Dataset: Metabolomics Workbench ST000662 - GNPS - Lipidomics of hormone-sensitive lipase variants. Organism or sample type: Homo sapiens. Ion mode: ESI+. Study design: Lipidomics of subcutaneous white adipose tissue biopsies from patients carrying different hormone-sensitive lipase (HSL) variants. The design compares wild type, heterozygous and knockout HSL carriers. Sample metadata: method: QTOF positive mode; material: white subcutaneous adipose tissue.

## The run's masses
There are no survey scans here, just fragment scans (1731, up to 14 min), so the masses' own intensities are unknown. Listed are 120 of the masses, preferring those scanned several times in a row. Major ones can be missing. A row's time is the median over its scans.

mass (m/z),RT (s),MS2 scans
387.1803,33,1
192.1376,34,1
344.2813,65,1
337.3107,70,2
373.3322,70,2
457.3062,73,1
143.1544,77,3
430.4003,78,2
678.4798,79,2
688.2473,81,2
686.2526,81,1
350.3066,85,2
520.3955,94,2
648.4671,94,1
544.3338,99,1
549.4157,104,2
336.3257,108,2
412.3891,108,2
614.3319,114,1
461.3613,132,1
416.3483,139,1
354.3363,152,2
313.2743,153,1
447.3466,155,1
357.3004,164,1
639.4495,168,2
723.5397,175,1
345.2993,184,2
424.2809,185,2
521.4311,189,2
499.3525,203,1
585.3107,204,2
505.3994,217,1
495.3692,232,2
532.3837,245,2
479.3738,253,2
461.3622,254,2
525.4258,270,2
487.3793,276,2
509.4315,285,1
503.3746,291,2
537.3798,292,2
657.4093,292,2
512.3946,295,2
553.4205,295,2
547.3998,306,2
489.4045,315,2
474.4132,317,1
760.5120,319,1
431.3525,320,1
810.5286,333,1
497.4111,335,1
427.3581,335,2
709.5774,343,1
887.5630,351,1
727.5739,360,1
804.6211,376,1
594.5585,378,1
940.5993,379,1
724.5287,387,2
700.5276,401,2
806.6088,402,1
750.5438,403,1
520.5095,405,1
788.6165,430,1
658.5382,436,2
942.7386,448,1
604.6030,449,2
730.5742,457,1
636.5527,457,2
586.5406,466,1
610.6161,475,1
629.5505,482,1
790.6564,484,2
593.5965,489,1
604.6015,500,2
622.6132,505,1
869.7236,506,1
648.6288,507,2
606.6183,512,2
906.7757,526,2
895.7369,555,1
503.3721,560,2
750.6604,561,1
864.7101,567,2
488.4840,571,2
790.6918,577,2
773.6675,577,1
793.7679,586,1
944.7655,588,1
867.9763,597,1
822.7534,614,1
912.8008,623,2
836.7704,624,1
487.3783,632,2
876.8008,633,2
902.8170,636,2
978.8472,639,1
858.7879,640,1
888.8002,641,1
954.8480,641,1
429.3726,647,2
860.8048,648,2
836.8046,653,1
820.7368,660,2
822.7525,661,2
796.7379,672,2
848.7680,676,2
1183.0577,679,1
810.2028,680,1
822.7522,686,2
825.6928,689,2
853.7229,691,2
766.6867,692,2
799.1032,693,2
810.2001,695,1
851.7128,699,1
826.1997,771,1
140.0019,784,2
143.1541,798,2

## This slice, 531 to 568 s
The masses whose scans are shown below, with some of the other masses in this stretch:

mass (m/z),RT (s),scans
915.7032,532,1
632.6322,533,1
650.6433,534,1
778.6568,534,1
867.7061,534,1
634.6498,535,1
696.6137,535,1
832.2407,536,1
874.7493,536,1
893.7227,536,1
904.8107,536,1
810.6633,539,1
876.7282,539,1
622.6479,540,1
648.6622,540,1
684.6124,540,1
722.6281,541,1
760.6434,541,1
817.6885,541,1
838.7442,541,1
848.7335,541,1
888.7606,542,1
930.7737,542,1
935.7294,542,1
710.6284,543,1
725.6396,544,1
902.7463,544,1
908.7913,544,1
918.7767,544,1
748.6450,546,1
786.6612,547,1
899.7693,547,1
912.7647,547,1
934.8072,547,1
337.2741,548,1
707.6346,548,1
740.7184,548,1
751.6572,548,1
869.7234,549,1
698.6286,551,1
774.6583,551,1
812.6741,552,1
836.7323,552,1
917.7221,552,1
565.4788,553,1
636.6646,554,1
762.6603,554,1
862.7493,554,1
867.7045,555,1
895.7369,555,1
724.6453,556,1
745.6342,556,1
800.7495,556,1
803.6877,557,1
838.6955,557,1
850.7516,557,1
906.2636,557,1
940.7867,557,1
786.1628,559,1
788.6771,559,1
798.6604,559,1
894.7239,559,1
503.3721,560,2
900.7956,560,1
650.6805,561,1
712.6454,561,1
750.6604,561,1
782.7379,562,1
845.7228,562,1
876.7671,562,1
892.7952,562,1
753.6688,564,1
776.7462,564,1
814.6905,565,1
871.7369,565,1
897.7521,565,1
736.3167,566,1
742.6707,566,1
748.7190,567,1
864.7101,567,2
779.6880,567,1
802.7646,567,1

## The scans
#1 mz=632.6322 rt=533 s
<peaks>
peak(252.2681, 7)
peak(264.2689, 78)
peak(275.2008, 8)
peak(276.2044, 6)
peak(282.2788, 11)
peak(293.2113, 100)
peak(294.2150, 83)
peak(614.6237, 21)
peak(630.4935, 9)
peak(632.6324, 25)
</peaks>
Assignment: Composition C42H82NO2+; not identified further. Another ion of the same compound would help confirm this.

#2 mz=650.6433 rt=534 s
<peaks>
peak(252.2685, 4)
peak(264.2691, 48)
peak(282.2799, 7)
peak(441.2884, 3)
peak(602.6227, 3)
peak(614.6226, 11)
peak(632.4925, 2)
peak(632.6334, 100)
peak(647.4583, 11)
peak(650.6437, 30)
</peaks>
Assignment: The fragments point to ceramide: Cer 18:1;O2/24:0, C42H83NO3, [M+H]+.
Assigned peaks: 650.6437 C42H84NO3+ precursor; 632.6334 C42H82NO2+ (H2O lost); 614.6226 C42H80NO+ (2 H2O lost); 282.2799 C18H36NO+; 264.2691 C18H34N+; 252.2685 C17H34N+

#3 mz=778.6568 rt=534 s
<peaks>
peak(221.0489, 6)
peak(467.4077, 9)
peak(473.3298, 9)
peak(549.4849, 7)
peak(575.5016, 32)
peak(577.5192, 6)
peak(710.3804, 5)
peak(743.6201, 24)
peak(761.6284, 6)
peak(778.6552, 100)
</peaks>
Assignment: Mass differences fit NH3 to 761.6284, H2O + NH3 to 743.6201.

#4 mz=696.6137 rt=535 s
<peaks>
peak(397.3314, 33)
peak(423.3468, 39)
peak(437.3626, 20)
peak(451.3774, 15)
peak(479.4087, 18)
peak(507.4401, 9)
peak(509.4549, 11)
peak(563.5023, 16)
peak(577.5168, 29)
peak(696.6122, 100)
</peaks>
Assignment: Level 3: TG 39:1 | C42H78O6 | [M+NH4]+.
Assigned peaks: 696.6122 C42H82NO6+ precursor; 577.5168 C37H69O4+; 563.5023 C36H67O4+; 509.4549 C32H61O4+; 507.4401 C32H59O4+; 479.4087 C30H55O4+; 451.3774 C28H51O4+; 437.3626 C27H49O4+; 423.3468 C26H47O4+; 397.3314 C24H45O4+

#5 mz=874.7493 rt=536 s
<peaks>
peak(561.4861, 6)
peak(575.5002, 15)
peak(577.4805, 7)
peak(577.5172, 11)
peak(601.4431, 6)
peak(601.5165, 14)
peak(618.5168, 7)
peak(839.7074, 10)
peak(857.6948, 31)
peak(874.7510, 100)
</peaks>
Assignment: Best ion formula, uncertain: C54H100NO7+.

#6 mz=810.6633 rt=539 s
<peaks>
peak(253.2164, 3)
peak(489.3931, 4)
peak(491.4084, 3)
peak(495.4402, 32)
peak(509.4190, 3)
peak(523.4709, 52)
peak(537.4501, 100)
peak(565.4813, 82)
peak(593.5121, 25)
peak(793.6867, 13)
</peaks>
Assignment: Likely formula C51H84O6 ([M+NH4]+, ion C51H88NO6+). Estimated probability 0.95.
Assigned peaks: 593.5121 C37H69O5+; 565.4813 C35H65O5+; 537.4501 C33H61O5+; 523.4709 C33H63O4+; 495.4402 C31H59O4+; 489.3931 C31H53O4+

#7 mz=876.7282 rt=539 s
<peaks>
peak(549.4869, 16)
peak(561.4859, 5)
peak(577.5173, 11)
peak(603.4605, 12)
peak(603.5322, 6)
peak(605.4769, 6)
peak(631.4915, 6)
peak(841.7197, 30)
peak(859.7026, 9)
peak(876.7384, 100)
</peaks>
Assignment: Best ion formula, uncertain: C53H98NO8+. Estimated probability 0.85. Class: Glycerolipids.
Assigned peaks: 876.7384 C53H98NO8+ precursor; 859.7026 C53H95O8+ (NH3 lost); 841.7197 C53H95NO6+•; 631.4915 C39H67O6+; 605.4769 C37H65O6+; 603.5322 C39H71O4+; 603.4605 C37H63O6+; 577.5173 C37H69O4+; 561.4859 C36H65O4+; 549.4869 C35H65O4+

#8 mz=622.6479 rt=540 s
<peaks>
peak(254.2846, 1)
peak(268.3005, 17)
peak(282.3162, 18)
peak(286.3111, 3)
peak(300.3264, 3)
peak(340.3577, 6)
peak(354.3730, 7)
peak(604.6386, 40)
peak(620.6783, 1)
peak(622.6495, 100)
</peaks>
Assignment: Likely formula C41H83NO2 ([M+H]+, ion C41H84NO2+). Estimated probability 0.98.
Assigned peaks: 622.6495 C41H84NO2+ precursor; 604.6386 C41H82NO+ (H2O lost); 354.3730 C23H48NO+; 340.3577 C22H46NO+; 300.3264 C19H42NO+; 286.3111 C18H40NO+; 282.3162 C19H40N+; 268.3005 C18H38N+
Ranked candidates for C41H83NO2 [M+H]+: CCCCCCCCCCCCCCCCCCCCCCC(=O)NC(C)C(O)CCCCCCCCCCCCCCC (in silico), p=11%; not listed, p=89%

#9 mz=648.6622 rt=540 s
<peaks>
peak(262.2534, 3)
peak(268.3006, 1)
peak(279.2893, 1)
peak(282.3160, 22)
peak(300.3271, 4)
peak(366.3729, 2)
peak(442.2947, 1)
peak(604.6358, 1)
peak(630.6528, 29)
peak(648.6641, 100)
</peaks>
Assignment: Composition C43H86NO2+; not identified further. Estimated probability 1.00.
Assigned peaks: 648.6641 C43H86NO2+ precursor; 630.6528 C43H84NO+ (H2O lost); 366.3729 C24H48NO+; 300.3271 C19H42NO+; 282.3160 C19H40N+; 268.3006 C18H38N+; 262.2534 C18H32N+

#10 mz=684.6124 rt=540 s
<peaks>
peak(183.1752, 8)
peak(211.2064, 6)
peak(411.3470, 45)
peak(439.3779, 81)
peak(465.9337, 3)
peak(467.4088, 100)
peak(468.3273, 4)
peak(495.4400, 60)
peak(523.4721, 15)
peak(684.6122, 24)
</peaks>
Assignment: Level 3: TG 38:0 | C41H78O6 | [M+NH4]+.
Assigned peaks: 684.6122 C41H82NO6+ precursor; 523.4721 C33H63O4+; 495.4400 C31H59O4+; 467.4088 C29H55O4+; 439.3779 C27H51O4+; 411.3470 C25H47O4+; 211.2064 C14H27O+; 183.1752 C12H23O+

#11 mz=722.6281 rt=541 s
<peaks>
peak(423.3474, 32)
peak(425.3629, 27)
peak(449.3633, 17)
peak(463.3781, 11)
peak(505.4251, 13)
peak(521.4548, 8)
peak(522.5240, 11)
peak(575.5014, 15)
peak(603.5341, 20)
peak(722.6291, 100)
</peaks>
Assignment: Composition C44H84NO6+; not identified further. Estimated probability 0.99. Class: Glycerolipids.
Assigned peaks: 722.6291 C44H84NO6+ precursor; 603.5341 C39H71O4+; 575.5014 C37H67O4+; 522.5240 C34H68NO2+; 521.4548 C33H61O4+; 505.4251 C32H57O4+; 463.3781 C29H51O4+; 449.3633 C28H49O4+; 425.3629 C26H49O4+; 423.3474 C26H47O4+

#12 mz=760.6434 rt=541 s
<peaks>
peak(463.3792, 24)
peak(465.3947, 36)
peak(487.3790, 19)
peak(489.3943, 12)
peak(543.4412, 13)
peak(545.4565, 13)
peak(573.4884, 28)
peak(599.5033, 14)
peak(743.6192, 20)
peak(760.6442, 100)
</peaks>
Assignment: Level 3: TG 44:4 | C47H82O6 | [M+NH4]+.
Assigned peaks: 760.6442 C47H86NO6+ precursor; 743.6192 C47H83O6+ (NH3 lost); 599.5033 C39H67O4+; 573.4884 C37H65O4+; 545.4565 C35H61O4+; 543.4412 C35H59O4+; 489.3943 C31H53O4+; 487.3790 C31H51O4+; 465.3947 C29H53O4+; 463.3792 C29H51O4+

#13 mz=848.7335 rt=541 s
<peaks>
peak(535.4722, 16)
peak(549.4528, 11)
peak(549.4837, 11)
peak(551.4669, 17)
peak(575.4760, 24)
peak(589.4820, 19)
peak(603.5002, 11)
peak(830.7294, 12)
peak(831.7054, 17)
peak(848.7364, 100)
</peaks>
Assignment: Best ion formula, uncertain: C52H98NO7+. Estimated probability 0.55.
Assigned peaks: 848.7364 C52H98NO7+ precursor; 831.7054 C52H95O7+ (NH3 lost); 603.5002 C38H67O5+; 589.4820 C37H65O5+; 551.4669 C34H63O5+; 549.4528 C34H61O5+; 535.4722 C34H63O4+

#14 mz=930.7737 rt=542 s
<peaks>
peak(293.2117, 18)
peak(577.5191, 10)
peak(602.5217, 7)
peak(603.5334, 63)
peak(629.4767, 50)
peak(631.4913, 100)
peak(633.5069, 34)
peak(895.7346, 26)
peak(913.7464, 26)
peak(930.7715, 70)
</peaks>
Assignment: Best ion formula, uncertain: C57H104NO8+.
Assigned peaks: 930.7715 C57H104NO8+ precursor; 913.7464 C57H101O8+ (NH3 lost); 895.7346 C57H99O7+ (H2O + NH3 lost); 633.5069 C39H69O6+; 631.4913 C39H67O6+; 629.4767 C39H65O6+; 603.5334 C39H71O4+; 577.5191 C37H69O4+; 293.2117 C18H29O3+

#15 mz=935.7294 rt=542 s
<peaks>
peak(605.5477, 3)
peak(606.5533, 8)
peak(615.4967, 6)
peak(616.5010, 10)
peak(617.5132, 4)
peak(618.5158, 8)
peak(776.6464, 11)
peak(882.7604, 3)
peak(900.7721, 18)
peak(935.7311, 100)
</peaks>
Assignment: Composition C57H100NaO8+; not identified further. Another ion of the same compound would help confirm this. Estimated probability 0.93.

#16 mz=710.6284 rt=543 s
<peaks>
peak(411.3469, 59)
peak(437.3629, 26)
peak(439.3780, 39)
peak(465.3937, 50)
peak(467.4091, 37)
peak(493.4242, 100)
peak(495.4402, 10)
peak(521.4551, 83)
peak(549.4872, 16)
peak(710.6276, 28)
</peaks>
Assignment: [M+NH4]+ of TG 40:1, C43H80O6 (rule-based lipid annotation).
Assigned peaks: 710.6276 C43H84NO6+ precursor; 549.4872 C35H65O4+; 521.4551 C33H61O4+; 495.4402 C31H59O4+; 493.4242 C31H57O4+; 467.4091 C29H55O4+; 465.3937 C29H53O4+; 439.3780 C27H51O4+; 437.3629 C27H49O4+; 411.3469 C25H47O4+

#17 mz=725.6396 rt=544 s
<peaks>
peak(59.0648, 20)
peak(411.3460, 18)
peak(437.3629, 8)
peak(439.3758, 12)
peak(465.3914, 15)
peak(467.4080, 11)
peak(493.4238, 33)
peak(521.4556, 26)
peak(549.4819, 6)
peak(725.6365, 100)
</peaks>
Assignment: Composition C43H85N2O6+; not identified further. Another ion of the same compound would help confirm this. Estimated probability 0.95.
Assigned peaks: 725.6365 C43H85N2O6+ precursor; 549.4819 C30H65N2O6+; 467.4080 C29H55O4+; 465.3914 C24H53N2O6+; 437.3629 C27H49O4+; 411.3460 C25H47O4+

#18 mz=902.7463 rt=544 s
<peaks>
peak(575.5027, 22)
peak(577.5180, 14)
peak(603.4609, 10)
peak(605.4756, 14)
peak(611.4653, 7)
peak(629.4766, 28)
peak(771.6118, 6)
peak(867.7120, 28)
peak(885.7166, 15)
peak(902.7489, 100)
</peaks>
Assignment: Best ion formula, uncertain: C55H100NO8+.
Assigned peaks: 902.7489 C55H100NO8+ precursor; 885.7166 C55H97O8+ (NH3 lost); 867.7120 C55H95O7+ (H2O + NH3 lost); 771.6118 C48H83O7+; 629.4766 C39H65O6+; 605.4756 C37H65O6+; 603.4609 C37H63O6+; 577.5180 C37H69O4+; 575.5027 C37H67O4+

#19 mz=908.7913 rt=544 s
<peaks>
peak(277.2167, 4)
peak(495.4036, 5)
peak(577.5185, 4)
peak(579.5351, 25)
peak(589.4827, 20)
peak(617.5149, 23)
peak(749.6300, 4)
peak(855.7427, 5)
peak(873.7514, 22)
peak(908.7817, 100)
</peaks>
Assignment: Level 3: C55H102O8 | [M+NH4]+ | TG 52:2;O2 or isomer.
Assigned peaks: 908.7817 C55H106NO8+ precursor; 749.6300 C46H85O7+; 579.5351 C37H71O4+; 277.2167 C18H29O2+

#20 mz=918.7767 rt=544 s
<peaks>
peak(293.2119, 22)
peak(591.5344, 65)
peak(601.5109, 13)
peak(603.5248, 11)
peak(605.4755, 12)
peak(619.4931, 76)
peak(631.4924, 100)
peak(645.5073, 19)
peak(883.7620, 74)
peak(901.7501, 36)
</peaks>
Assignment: Best ion formula, uncertain: C56H104NO8+. Estimated probability 0.77.
Assigned peaks: 901.7501 C56H101O8+ (NH3 lost); 883.7620 C56H101NO6+•; 645.5073 C40H69O6+; 631.4924 C39H67O6+; 619.4931 C38H67O6+; 605.4755 C37H65O6+; 603.5248 C38H69NO4+•; 591.5344 C38H71O4+; 293.2119 C18H29O3+

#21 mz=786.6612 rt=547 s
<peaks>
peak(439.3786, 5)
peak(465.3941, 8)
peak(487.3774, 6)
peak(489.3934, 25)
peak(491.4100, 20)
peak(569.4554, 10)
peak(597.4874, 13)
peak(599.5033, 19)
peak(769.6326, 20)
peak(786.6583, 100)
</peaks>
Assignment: Level 3: TG 46:5 | C49H84O6 | [M+NH4]+. Only the total of carbons and double bonds is known.
Assigned peaks: 786.6583 C49H88NO6+ precursor; 769.6326 C49H85O6+ (NH3 lost); 599.5033 C39H67O4+; 597.4874 C39H65O4+; 569.4554 C37H61O4+; 491.4100 C31H55O4+; 489.3934 C31H53O4+; 487.3774 C31H51O4+; 465.3941 C29H53O4+; 439.3786 C27H51O4+

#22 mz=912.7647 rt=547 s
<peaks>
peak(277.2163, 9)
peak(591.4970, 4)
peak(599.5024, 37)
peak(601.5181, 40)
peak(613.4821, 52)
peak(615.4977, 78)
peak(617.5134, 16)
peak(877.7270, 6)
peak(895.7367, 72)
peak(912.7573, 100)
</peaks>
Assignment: C57H98O7, [M+NH4]+: TG 54:6;O or an isomer (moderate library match).
Assigned peaks: 912.7573 C57H102NO7+ precursor; 895.7367 C57H99O7+ (NH3 lost); 615.4977 C39H67O5+; 613.4821 C39H65O5+; 601.5181 C39H69O4+; 277.2163 C18H29O2+

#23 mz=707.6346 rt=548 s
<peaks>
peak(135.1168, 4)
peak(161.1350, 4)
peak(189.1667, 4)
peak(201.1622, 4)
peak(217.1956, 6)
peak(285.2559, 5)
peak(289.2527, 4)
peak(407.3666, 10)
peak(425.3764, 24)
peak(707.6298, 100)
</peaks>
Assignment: Best ion formula, uncertain: C48H83O3+. Estimated probability 0.53.
Assigned peaks: 707.6298 C48H83O3+ precursor; 425.3764 C30H49O+; 407.3666 C30H47+; 289.2527 C20H33O+; 217.1956 C16H25+; 135.1168 C10H15+

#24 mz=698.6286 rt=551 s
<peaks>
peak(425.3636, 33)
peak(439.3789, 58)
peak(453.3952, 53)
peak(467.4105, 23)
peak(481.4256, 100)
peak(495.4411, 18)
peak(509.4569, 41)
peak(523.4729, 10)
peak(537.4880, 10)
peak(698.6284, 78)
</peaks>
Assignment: triacylglycerol; TG 39:0; C42H80O6; [M+NH4]+. Only the total of carbons and double bonds is known.
Assigned peaks: 698.6284 C42H84NO6+ precursor; 537.4880 C34H65O4+; 523.4729 C33H63O4+; 509.4569 C32H61O4+; 495.4411 C31H59O4+; 481.4256 C30H57O4+; 467.4105 C29H55O4+; 453.3952 C28H53O4+; 439.3789 C27H51O4+; 425.3636 C26H49O4+

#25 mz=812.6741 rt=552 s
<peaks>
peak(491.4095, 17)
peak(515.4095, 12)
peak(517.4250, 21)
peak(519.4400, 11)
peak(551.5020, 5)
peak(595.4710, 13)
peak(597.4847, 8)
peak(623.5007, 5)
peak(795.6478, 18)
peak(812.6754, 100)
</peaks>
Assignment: triacylglycerol; TG 48:6; C51H86O6; [M+NH4]+.
Assigned peaks: 812.6754 C51H90NO6+ precursor; 795.6478 C51H87O6+ (NH3 lost); 623.5007 C41H67O4+; 595.4710 C39H63O4+; 551.5020 C35H67O4+; 519.4400 C33H59O4+; 517.4250 C33H57O4+; 515.4095 C33H55O4+; 491.4095 C31H55O4+

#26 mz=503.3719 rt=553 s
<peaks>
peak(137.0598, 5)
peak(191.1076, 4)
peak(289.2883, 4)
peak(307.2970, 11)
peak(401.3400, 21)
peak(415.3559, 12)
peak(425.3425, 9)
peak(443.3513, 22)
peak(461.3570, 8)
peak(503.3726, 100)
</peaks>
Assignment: Best ion formula, uncertain: C31H51O5+. Estimated probability 0.80.
Assigned peaks: 503.3726 C31H51O5+ precursor; 443.3513 C29H47O3+ (C2H4O2 lost); 425.3425 C29H45O2+ (C2H6O3 lost); 415.3559 C28H47O2+ (C3H4O3 lost); 401.3400 C27H45O2+; 289.2883 C21H37+; 191.1076 C12H15O2+; 137.0598 C8H9O2+

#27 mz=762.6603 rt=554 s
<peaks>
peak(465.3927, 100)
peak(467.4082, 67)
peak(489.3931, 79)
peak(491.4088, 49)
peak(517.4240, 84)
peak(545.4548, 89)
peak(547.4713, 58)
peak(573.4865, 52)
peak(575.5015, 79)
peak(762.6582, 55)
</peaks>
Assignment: Lipid: TG 44:3 (C47H84O6, [M+NH4]+). Sum composition; the individual chains are not resolved.
Assigned peaks: 762.6582 C47H88NO6+ precursor; 575.5015 C37H67O4+; 573.4865 C37H65O4+; 547.4713 C35H63O4+; 545.4548 C35H61O4+; 517.4240 C33H57O4+; 491.4088 C31H55O4+; 489.3931 C31H53O4+; 467.4082 C29H55O4+; 465.3927 C29H53O4+

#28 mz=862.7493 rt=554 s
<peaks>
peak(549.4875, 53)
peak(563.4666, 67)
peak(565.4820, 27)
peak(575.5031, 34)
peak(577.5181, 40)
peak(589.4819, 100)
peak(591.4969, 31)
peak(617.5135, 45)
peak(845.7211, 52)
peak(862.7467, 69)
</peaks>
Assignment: Likely formula C53H96O7 ([M+NH4]+, ion C53H100NO7+). Estimated probability 0.99.
Assigned peaks: 862.7467 C53H100NO7+ precursor; 845.7211 C53H97O7+ (NH3 lost); 617.5135 C39H69O5+; 591.4969 C37H67O5+; 589.4819 C37H65O5+; 577.5181 C37H69O4+; 575.5031 C37H67O4+; 565.4820 C35H65O5+; 563.4666 C35H63O5+; 549.4875 C35H65O4+

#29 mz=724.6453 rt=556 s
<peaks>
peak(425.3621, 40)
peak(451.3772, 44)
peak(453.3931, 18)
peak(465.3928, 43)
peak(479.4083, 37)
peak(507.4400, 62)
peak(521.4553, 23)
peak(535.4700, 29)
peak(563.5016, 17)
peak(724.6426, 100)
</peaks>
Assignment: [M+NH4]+ of TG 41:1, C44H82O6 (rule-based lipid annotation). Sum composition; the individual chains are not resolved.
Assigned peaks: 724.6426 C44H86NO6+ precursor; 563.5016 C36H67O4+; 535.4700 C34H63O4+; 521.4553 C33H61O4+; 507.4400 C32H59O4+; 479.4083 C30H55O4+; 465.3928 C29H53O4+; 453.3931 C28H53O4+; 451.3772 C28H51O4+; 425.3621 C26H49O4+

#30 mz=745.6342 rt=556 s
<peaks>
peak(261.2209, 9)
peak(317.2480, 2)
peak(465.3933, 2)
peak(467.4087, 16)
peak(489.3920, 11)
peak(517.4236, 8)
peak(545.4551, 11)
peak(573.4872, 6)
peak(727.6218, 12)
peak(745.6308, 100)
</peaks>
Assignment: Elutes with scan 27, and together they fit one molecule, C47H84O6, as [M+NH4]+ there and [M+H]+ here. So this ion is probably C47H85O6+.
Assigned peaks: 745.6308 C47H85O6+ precursor; 727.6218 C47H83O5+ (H2O lost); 573.4872 C37H65O4+; 545.4551 C35H61O4+; 517.4236 C33H57O4+; 489.3920 C31H53O4+; 467.4087 C29H55O4+; 465.3933 C29H53O4+; 317.2480 C21H33O2+; 261.2209 C18H29O+

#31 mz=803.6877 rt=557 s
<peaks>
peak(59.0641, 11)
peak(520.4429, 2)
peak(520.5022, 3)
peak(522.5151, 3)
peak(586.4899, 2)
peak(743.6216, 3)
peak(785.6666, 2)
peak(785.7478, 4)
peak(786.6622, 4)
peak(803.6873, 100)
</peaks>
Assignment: Composition C49H91N2O6+; not identified further. Another ion of the same compound would help confirm this. Estimated probability 0.93.
Assigned peaks: 803.6873 C49H91N2O6+ precursor; 786.6622 C49H88NO6+ (NH3 lost); 743.6216 C47H83O6+ (C2H8N2 lost); 520.5022 C38H64+•

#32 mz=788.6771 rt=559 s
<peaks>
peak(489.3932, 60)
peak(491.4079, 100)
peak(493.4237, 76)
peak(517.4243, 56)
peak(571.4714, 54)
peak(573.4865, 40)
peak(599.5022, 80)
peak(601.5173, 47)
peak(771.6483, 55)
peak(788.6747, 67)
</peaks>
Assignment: [M+NH4]+ of TG 46:4, C49H86O6 (rule-based lipid annotation). Sum composition; the individual chains are not resolved.
Assigned peaks: 788.6747 C49H90NO6+ precursor; 771.6483 C49H87O6+ (NH3 lost); 601.5173 C39H69O4+; 599.5022 C39H67O4+; 573.4865 C37H65O4+; 571.4714 C37H63O4+; 517.4243 C33H57O4+; 493.4237 C31H57O4+; 491.4079 C31H55O4+; 489.3932 C31H53O4+

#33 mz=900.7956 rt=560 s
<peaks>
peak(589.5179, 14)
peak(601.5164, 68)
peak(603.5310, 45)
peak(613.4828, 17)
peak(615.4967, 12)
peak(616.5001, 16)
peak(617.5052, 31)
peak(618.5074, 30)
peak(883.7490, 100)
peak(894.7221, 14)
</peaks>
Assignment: Formula only (level 4): ion C57H106NO6+; adduct uncertain.
Assigned peaks: 618.5074 C38H68NO5+; 617.5052 C38H67NO5+•; 615.4967 C39H67O5+; 601.5164 C39H69O4+; 589.5179 C38H69O4+

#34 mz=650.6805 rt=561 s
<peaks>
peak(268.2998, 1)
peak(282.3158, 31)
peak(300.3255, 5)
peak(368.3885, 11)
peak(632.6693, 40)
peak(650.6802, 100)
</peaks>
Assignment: Likely formula C43H87NO2 ([M+H]+, ion C43H88NO2+). Estimated probability 0.94.
Assigned peaks: 650.6802 C43H88NO2+ precursor; 632.6693 C43H86NO+ (H2O lost); 368.3885 C24H50NO+; 300.3255 C19H42NO+; 282.3158 C19H40N+
Ranked candidates for C43H87NO2 [M+H]+: CCCCCCCCCCCCCCCCCCCCCCCC(=O)NC(CC)C(O)CCCCCCCCCCCCCCC (in silico), p=8%; CCCCCCCCCCCCCCCCCCCCCCCC(=O)NC(C)C(O)CCCCCCCCCCCCCCCC (in silico), p=7%; not listed, p=85%

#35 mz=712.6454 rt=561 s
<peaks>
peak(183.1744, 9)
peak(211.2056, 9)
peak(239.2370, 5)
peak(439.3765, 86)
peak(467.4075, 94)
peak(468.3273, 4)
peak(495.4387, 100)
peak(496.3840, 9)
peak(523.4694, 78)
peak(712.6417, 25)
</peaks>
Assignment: [M+NH4]+ of TG 40:0, C43H82O6 (rule-based lipid annotation). Sum composition; the individual chains are not resolved.
Assigned peaks: 712.6417 C43H86NO6+ precursor; 495.4387 C31H59O4+; 467.4075 C29H55O4+; 439.3765 C27H51O4+; 239.2370 C16H31O+; 211.2056 C14H27O+; 183.1744 C12H23O+

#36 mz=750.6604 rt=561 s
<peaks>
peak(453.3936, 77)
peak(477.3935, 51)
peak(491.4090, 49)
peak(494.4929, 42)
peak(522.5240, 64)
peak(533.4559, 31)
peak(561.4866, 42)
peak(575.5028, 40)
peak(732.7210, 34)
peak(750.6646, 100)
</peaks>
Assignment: Composition C46H88NO6+; not identified further. Estimated probability 0.99. Class: Glycerolipids.
Assigned peaks: 750.6646 C46H88NO6+ precursor; 575.5028 C37H67O4+; 561.4866 C36H65O4+; 533.4559 C34H61O4+; 522.5240 C34H68NO2+; 494.4929 C32H64NO2+; 491.4090 C31H55O4+; 477.3935 C30H53O4+; 453.3936 C28H53O4+

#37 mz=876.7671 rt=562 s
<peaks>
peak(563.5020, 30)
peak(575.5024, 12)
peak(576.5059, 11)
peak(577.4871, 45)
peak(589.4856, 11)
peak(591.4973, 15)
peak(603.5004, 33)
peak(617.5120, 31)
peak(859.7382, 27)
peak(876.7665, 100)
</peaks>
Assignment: Composition C54H102NO7+; not identified further. Estimated probability 0.95.
Assigned peaks: 876.7665 C54H102NO7+ precursor; 859.7382 C54H99O7+ (NH3 lost); 617.5120 C39H69O5+; 603.5004 C38H67O5+; 591.4973 C37H67O5+; 589.4856 C37H65O5+; 575.5024 C37H67O4+; 563.5020 C36H67O4+

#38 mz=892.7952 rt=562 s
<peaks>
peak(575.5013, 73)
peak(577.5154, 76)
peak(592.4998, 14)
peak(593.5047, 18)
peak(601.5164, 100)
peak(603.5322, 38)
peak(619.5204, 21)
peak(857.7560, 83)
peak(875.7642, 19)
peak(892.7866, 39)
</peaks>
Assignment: Precursor ion composition C55H106NO7+; no structure assigned.
Assigned peaks: 857.7560 C55H101O6+ (H2O + NH3 lost); 619.5204 C38H69NO5+•; 603.5322 C39H71O4+; 593.5047 C36H67NO5+•; 575.5013 C37H67O4+

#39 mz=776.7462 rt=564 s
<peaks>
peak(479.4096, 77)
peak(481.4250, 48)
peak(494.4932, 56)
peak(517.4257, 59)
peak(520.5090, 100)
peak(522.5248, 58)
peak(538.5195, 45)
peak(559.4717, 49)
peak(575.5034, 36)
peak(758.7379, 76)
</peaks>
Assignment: Best ion formula, uncertain: C50H98NO4+. Estimated probability 0.53.
Assigned peaks: 758.7379 C50H96NO3+ (H2O lost); 538.5195 C34H68NO3+; 522.5248 C34H68NO2+; 520.5090 C34H66NO2+; 494.4932 C32H64NO2+; 481.4250 C30H57O4+; 479.4096 C30H55O4+

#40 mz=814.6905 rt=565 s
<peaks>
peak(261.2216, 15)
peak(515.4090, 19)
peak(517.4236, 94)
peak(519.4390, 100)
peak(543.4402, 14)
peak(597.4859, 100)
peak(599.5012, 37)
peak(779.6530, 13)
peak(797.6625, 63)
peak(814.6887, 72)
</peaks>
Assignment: Level 3: TG 48:5 | C51H88O6 | [M+NH4]+. Only the total of carbons and double bonds is known.
Assigned peaks: 814.6887 C51H92NO6+ precursor; 797.6625 C51H89O6+ (NH3 lost); 779.6530 C51H87O5+ (H2O + NH3 lost); 599.5012 C39H67O4+; 597.4859 C39H65O4+; 543.4402 C35H59O4+; 519.4390 C33H59O4+; 517.4236 C33H57O4+; 515.4090 C33H55O4+; 261.2216 C18H29O+

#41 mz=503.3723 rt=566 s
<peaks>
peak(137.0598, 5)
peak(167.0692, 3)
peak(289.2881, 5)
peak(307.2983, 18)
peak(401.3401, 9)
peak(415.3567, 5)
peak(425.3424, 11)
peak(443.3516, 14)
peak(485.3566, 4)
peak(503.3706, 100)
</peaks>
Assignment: Composition C31H51O5+; not identified further. Estimated probability 0.98.
Assigned peaks: 503.3706 C31H51O5+ precursor; 443.3516 C29H47O3+ (C2H4O2 lost); 425.3424 C29H45O2+ (C2H6O3 lost); 415.3567 C28H47O2+ (C3H4O3 lost); 401.3401 C27H45O2+; 307.2983 C21H39O+; 289.2881 C21H37+; 137.0598 C8H9O2+

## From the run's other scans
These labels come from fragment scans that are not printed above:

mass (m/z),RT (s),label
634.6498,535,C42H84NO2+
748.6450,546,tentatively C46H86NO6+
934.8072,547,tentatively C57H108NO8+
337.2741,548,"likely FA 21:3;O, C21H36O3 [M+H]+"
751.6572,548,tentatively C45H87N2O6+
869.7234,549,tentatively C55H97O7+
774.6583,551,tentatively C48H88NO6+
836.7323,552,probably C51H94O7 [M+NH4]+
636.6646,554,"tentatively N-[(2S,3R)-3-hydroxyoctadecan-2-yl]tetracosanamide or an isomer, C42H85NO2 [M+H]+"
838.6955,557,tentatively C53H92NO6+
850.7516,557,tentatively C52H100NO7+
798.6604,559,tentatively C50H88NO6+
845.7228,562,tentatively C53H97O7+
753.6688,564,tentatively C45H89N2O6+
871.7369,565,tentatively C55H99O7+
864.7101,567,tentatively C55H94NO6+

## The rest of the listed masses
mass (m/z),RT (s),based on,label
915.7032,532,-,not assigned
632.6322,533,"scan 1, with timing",probably [M+H-H2O]+ of the molecule that gives 650.6433 (Cer 18:1;O2/24:0)
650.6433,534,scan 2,"Cer 18:1;O2/24:0, C42H83NO3 [M+H]+"
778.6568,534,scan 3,not assigned
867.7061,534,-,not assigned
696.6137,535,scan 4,"TG 39:1, C42H78O6 [M+NH4]+"
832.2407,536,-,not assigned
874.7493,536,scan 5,tentatively C54H100NO7+
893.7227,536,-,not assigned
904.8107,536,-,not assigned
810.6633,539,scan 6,probably C51H84O6 [M+NH4]+
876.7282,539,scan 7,tentatively C53H98NO8+
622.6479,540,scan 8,probably C41H83NO2 [M+H]+
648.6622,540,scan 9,C43H86NO2+
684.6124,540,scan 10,"TG 38:0, C41H78O6 [M+NH4]+"
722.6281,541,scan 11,C44H84NO6+
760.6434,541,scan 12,"TG 44:4, C47H82O6 [M+NH4]+"
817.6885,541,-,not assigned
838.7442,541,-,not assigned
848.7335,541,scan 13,tentatively C52H98NO7+
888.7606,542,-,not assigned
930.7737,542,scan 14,tentatively C57H104NO8+
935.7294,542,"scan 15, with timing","probably C57H100NaO8+, though it may just be [M+2Na-H]+ of the molecule that gives 908.7913 (tentatively TG 52:2;O2 or an isomer)"
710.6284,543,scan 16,"TG 40:1, C43H80O6 [M+NH4]+"
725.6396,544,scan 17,probably C43H85N2O6+
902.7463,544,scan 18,tentatively C55H100NO8+
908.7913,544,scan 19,"tentatively TG 52:2;O2 or an isomer, C55H102O8 [M+NH4]+"
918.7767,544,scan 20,tentatively C56H104NO8+
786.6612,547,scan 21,"TG 46:5, C49H84O6 [M+NH4]+"
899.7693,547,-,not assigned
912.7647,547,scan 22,"tentatively TG 54:6;O or an isomer, C57H98O7 [M+NH4]+"
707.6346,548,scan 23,tentatively C48H83O3+
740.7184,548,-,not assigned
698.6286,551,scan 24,"TG 39:0, C42H80O6 [M+NH4]+"
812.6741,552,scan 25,"TG 48:6, C51H86O6 [M+NH4]+"
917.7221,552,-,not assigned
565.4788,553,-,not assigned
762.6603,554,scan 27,"TG 44:3, C47H84O6 [M+NH4]+"
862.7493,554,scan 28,probably C53H96O7 [M+NH4]+
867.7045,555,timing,probably [M+Na]+ of the molecule that gives 862.7493 (C53H96O7)
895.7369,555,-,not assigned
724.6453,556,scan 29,"TG 41:1, C44H82O6 [M+NH4]+"
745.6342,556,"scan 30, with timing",probably [M+H]+ of the molecule that gives 762.6603 (TG 44:3)
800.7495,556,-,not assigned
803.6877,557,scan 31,probably C49H91N2O6+
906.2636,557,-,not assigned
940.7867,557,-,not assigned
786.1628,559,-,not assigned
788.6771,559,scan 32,"TG 46:4, C49H86O6 [M+NH4]+"
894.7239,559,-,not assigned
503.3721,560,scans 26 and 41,tentatively C31H51O5+
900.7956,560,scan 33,C57H106NO6+
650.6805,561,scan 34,probably C43H87NO2 [M+H]+
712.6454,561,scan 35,"TG 40:0, C43H82O6 [M+NH4]+"
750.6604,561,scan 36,C46H88NO6+
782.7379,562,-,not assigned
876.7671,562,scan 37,C54H102NO7+
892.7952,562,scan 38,C55H106NO7+
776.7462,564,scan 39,tentatively C50H98NO4+
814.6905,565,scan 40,"TG 48:5, C51H88O6 [M+NH4]+"
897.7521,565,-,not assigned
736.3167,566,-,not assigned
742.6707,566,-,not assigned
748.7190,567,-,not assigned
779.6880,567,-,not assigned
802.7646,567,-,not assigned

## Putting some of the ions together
- At 534 s, 2 masses probably come from one molecule, Cer 18:1;O2/24:0 (C42H83NO3): 650.6433 [M+H]+ and 632.6322 [M+H-H2O]+.
- At 554 s, 2 masses probably come from one molecule, TG 44:3 (C47H84O6): 762.6603 [M+NH4]+ and 745.6342 [M+H]+.
- At 554 s, 2 masses probably come from one molecule, C53H96O7: 862.7493 [M+NH4]+ and 867.7045 [M+Na]+.